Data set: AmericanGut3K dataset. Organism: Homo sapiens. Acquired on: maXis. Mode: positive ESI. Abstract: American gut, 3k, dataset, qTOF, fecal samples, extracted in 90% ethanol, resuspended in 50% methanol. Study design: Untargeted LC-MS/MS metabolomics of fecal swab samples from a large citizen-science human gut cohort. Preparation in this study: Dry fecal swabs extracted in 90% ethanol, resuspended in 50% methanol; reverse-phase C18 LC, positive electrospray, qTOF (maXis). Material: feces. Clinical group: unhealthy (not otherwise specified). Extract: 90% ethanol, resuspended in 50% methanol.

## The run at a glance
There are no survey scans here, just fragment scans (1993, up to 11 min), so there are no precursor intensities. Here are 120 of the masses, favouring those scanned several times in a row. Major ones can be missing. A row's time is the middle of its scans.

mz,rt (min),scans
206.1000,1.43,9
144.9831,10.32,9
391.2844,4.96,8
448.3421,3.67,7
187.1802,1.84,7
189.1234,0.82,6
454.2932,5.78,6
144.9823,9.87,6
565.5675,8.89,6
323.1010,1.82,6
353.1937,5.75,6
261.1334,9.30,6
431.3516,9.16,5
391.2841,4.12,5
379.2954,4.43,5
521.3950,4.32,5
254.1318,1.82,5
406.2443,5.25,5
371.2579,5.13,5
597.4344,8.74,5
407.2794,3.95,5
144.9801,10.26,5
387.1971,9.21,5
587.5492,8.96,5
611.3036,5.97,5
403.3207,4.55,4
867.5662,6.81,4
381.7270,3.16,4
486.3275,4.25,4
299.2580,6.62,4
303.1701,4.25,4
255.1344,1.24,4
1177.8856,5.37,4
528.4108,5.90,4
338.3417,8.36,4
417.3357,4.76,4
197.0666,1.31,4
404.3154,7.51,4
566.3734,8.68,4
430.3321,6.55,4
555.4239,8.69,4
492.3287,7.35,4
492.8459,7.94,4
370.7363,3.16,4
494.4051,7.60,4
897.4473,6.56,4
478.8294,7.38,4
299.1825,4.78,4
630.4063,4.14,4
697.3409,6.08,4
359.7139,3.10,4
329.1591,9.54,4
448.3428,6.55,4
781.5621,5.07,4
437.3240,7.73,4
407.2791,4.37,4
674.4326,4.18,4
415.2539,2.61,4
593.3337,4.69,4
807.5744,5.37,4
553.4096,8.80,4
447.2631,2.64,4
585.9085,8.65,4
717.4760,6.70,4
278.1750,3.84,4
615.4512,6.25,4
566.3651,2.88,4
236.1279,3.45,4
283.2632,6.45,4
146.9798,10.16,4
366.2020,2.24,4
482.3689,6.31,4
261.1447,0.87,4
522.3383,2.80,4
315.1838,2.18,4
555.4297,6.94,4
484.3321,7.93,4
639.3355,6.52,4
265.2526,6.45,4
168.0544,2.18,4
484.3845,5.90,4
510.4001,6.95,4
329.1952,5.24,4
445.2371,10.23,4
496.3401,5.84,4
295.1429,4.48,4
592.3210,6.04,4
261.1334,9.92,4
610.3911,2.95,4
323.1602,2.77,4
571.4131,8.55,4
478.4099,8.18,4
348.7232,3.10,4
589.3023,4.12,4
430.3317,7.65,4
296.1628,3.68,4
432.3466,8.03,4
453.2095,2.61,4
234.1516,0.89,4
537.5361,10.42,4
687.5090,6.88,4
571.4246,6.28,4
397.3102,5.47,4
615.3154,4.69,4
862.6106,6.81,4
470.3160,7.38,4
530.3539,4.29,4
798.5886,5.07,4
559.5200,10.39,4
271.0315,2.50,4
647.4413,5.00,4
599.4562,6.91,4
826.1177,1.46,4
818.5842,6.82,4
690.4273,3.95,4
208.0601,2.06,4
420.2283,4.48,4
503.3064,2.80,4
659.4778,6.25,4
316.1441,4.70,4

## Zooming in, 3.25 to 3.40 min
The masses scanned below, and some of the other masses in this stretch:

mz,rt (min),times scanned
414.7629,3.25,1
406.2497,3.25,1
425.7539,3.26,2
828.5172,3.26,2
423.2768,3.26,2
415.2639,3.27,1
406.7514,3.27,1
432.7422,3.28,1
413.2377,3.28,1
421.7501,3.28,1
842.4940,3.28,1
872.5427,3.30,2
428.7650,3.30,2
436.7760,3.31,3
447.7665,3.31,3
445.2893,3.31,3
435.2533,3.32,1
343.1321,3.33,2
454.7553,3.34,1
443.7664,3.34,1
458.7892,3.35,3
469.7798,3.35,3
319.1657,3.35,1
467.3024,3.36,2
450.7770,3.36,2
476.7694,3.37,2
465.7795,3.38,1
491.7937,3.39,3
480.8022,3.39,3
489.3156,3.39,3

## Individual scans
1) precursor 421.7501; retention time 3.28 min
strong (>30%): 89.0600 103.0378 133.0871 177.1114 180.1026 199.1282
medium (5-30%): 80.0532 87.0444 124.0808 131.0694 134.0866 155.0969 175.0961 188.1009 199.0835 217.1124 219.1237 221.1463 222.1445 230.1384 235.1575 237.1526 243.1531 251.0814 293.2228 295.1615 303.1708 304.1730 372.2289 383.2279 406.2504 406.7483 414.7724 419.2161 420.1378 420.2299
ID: Small ions: 89.0600 C4H9O2+, 87.0444 C4H7O2+. Possible markers: 89.0600 (polyethylene glycol unit).

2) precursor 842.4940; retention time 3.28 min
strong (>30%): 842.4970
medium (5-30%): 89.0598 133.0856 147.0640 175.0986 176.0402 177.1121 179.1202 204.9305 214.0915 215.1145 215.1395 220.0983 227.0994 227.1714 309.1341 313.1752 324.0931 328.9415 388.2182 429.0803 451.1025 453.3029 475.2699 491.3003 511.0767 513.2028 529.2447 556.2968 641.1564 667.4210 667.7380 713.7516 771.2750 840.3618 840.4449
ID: Ion formula probably C36H76NO20+. Another ion of the same compound would help confirm this.

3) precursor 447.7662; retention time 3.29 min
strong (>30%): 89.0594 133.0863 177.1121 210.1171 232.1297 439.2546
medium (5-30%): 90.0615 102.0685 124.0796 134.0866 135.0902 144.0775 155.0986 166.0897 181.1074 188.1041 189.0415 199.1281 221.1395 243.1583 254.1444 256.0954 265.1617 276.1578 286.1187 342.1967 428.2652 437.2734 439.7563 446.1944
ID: Small ions: 133.0863 C6H13O3+, 89.0594 C4H9O2+. Possible markers: 133.0863 (polyethylene glycol unit), 89.0594 (polyethylene glycol unit).

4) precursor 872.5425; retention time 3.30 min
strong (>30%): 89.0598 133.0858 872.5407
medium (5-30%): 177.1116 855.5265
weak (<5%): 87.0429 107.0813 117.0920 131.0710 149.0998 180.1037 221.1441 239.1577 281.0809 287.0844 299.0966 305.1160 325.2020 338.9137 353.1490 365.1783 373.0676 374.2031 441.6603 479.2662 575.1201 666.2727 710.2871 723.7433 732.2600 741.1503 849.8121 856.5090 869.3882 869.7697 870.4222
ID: Likely OCCOCCOCCOCCOCCOCCOCCOCCOCCOCCOCCOCCOCCOCCOCCOCCOCCOCCOCCO (C38H78O20, [M+NH4]+). (p = 0.73). Class: Organooxygen compounds.
Possible structures for C38H78O20 [M+NH4]+ (probability): OCCOCCOCCOCCOCCOCCOCCOCCOCCOCCOCCOCCOCCOCCOCCOCCOCCOCCOCCO 0.73 | other 0.27
Peak assignments: 89.0598 C4H9O2+ (*CCOCCO) | 131.0710 C6H11O3+ | 133.0858 C6H13O3+ (*CCOCCOCCO) | 177.1116 C8H17O4+ (*CCOCCOCCOCCO) | 281.0809 C17H13O4+ | 299.0966 C10H19O10+ | 305.1160 C20H17O3+ | 856.5090 C37H78NO20+ (CH4 lost) | 872.5407 precursor

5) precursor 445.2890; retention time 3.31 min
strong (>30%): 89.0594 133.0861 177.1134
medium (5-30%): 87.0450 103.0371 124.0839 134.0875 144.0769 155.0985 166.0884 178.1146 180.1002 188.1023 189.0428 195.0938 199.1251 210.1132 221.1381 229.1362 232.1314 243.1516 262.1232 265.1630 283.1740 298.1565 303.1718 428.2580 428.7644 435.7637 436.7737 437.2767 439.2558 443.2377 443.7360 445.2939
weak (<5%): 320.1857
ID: Small ions: 144.0769 C5H10N3O2+, 133.0861 C6H13O3+, 89.0594 C4H9O2+. Possible markers: 133.0861 (polyethylene glycol unit), 89.0594 (polyethylene glycol unit).

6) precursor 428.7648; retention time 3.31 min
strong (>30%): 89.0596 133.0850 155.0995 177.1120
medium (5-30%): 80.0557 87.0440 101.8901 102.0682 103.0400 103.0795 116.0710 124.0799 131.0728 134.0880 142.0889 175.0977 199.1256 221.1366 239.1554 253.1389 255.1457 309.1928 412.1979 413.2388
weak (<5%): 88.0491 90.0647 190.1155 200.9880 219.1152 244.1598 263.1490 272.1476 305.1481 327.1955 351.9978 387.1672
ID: Small ions: 116.0710 C5H10NO2+, 89.0596 C4H9O2+, 87.0440 C4H7O2+. Possible markers: 89.0596 (polyethylene glycol unit).

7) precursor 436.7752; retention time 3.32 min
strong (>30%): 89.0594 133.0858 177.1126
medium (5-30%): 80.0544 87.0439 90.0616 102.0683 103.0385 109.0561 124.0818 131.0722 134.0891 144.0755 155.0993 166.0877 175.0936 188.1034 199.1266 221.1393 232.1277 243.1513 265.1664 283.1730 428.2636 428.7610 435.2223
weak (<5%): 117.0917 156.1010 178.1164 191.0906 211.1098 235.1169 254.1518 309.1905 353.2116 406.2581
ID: Small ions: 133.0858 C6H13O3+, 103.0385 C4H7O3+, 89.0594 C4H9O2+, 87.0439 C4H7O2+. Possible markers: 133.0858 (polyethylene glycol unit), 89.0594 (polyethylene glycol unit).

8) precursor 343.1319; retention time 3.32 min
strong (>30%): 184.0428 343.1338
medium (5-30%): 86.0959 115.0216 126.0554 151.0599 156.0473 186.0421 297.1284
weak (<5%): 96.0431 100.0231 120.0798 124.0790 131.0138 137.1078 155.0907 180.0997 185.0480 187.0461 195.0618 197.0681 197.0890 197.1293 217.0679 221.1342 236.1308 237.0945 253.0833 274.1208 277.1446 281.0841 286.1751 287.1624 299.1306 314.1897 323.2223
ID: Likely formula C15H22N2O5S ([M+H]+, ion C15H23N2O5S+). (p = 0.80).
Peak assignments: 86.0959 C5H12N+ | 115.0216 C5H7OS+ | 120.0798 C8H10N+ | 126.0554 C6H8NO2+ | 151.0599 C5H11O5+ (C10H12N2S lost) | 156.0473 C7H10NOS+ (C8H13NO4 lost) | 184.0428 C8H10NO2S+ (C7H13NO3 lost) | 217.0679 C13H13OS+ | 343.1338 precursor

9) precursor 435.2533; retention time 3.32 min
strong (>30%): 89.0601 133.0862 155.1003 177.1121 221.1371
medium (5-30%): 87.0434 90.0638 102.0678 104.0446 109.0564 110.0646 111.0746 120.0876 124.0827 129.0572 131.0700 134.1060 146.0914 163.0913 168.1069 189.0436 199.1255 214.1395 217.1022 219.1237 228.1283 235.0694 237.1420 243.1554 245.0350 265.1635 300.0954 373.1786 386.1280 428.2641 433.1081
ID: Small ions: 133.0862 C6H13O3+, 131.0700 C6H11O3+, 89.0601 C4H9O2+, 87.0434 C4H7O2+. Possible markers: 133.0862 (polyethylene glycol unit), 89.0601 (polyethylene glycol unit).

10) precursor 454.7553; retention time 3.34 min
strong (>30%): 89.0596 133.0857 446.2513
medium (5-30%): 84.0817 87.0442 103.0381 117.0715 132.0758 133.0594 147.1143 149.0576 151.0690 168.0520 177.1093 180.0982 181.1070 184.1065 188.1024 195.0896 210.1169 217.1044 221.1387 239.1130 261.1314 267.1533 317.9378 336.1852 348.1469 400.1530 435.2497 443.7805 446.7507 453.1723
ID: Small ions: 133.0857 C6H13O3+, 89.0596 C4H9O2+, 87.0442 C4H7O2+. Possible markers: 133.0857 (polyethylene glycol unit), 89.0596 (polyethylene glycol unit).

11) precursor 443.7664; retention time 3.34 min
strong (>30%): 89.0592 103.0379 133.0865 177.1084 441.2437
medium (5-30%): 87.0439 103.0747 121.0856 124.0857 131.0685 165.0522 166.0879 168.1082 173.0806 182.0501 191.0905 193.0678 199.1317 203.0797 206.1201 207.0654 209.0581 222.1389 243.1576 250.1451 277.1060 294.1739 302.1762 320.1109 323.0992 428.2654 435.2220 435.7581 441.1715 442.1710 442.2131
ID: Small ions: 121.0856 C5H13O3+, 89.0592 C4H9O2+, 87.0439 C4H7O2+. Possible markers: 89.0592 (polyethylene glycol unit).

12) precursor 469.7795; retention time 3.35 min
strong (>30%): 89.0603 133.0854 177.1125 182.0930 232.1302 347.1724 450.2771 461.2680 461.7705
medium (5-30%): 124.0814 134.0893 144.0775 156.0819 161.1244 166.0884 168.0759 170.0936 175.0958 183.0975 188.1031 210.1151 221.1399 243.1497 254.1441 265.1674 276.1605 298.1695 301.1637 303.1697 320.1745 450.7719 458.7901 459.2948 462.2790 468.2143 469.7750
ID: Small ions: 168.0759 C7H10N3O2+.

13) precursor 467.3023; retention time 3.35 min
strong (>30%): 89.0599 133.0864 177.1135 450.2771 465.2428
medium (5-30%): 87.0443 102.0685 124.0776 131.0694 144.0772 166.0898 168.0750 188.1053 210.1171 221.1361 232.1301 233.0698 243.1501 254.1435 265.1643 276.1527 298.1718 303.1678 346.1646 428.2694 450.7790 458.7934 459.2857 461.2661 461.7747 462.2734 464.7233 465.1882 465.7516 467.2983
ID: Ion formula probably C26H43O7+. This scan alone may not settle the call.

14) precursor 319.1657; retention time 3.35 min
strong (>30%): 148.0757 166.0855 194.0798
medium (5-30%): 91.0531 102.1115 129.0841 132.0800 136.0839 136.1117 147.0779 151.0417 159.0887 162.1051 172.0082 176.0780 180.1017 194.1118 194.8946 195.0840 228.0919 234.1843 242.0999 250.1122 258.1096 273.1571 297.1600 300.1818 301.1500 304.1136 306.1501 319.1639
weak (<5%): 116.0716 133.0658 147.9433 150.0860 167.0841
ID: Ion formula probably C17H23N2O4+. (p = 0.64).
Peak assignments: 132.0800 C9H10N+ (C8H13NO4 lost) | 136.1117 C9H14N+ (C8H9NO4 lost) | 148.0757 C9H10NO+ (C8H13NO3 lost) | 166.0855 C9H12NO2+ (C8H11NO2 lost) | 180.1017 C10H14NO2+ (C7H9NO2 lost) | 319.1639 precursor

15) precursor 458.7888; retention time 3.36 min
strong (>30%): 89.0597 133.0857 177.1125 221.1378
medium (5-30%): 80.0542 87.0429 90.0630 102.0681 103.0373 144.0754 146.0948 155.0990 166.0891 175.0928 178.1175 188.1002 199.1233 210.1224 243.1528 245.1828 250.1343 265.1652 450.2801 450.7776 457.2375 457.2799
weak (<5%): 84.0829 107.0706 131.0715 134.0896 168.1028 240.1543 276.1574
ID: Small ions: 133.0857 C6H13O3+, 89.0597 C4H9O2+. Possible markers: 133.0857 (polyethylene glycol unit), 89.0597 (polyethylene glycol unit).

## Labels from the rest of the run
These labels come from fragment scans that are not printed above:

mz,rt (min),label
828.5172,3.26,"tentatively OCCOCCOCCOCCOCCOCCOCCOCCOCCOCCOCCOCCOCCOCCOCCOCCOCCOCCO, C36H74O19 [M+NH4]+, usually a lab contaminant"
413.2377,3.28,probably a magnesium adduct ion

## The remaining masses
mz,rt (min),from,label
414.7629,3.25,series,"likely a PEG-type polymer or detergent, in a series with steps of C2H4O"
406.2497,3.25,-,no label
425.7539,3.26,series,"likely a PEG-type polymer or detergent, in a series with steps of C2H4O"
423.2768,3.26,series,"likely a PEG-type polymer or detergent, in a series with steps of C2H4O"
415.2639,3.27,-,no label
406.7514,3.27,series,"likely a PEG-type polymer or detergent, in a series with steps of C2H4O"
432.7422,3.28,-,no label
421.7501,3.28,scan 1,no label
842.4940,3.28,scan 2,tentatively C36H76NO20+
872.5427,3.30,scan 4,"likely OCCOCCOCCOCCOCCOCCOCCOCCOCCOCCOCCOCCOCCOCCOCCOCCOCCOCCOCCO, C38H78O20 [M+NH4]+, usually a lab contaminant"
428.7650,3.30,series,"likely a PEG-type polymer or detergent, in a series with steps of C2H4O"
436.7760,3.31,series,"likely a PEG-type polymer or detergent, in a series with steps of C2H4O"
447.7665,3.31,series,"likely a PEG-type polymer or detergent, in a series with steps of C2H4O"
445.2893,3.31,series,"likely a PEG-type polymer or detergent, in a series with steps of C2H4O"
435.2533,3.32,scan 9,no label
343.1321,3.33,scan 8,probably C15H22N2O5S [M+H]+
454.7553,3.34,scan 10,no label
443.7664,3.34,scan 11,no label
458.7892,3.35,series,"likely a PEG-type polymer or detergent, in a series with steps of C2H4O"
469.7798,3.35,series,"likely a PEG-type polymer or detergent, in a series with steps of C2H4O"
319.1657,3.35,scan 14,tentatively C17H23N2O4+
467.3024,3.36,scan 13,"tentatively C26H43O7+, in a PEG-type series, so probably a contaminant"
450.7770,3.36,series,"likely a PEG-type polymer or detergent, in a series with steps of C2H4O"
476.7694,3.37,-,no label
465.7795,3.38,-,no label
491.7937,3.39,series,"likely a PEG-type polymer or detergent, in a series with steps of C2H4O"
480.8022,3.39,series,"likely a PEG-type polymer or detergent, in a series with steps of C2H4O"
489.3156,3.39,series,"likely a PEG-type polymer or detergent, in a series with steps of C2H4O"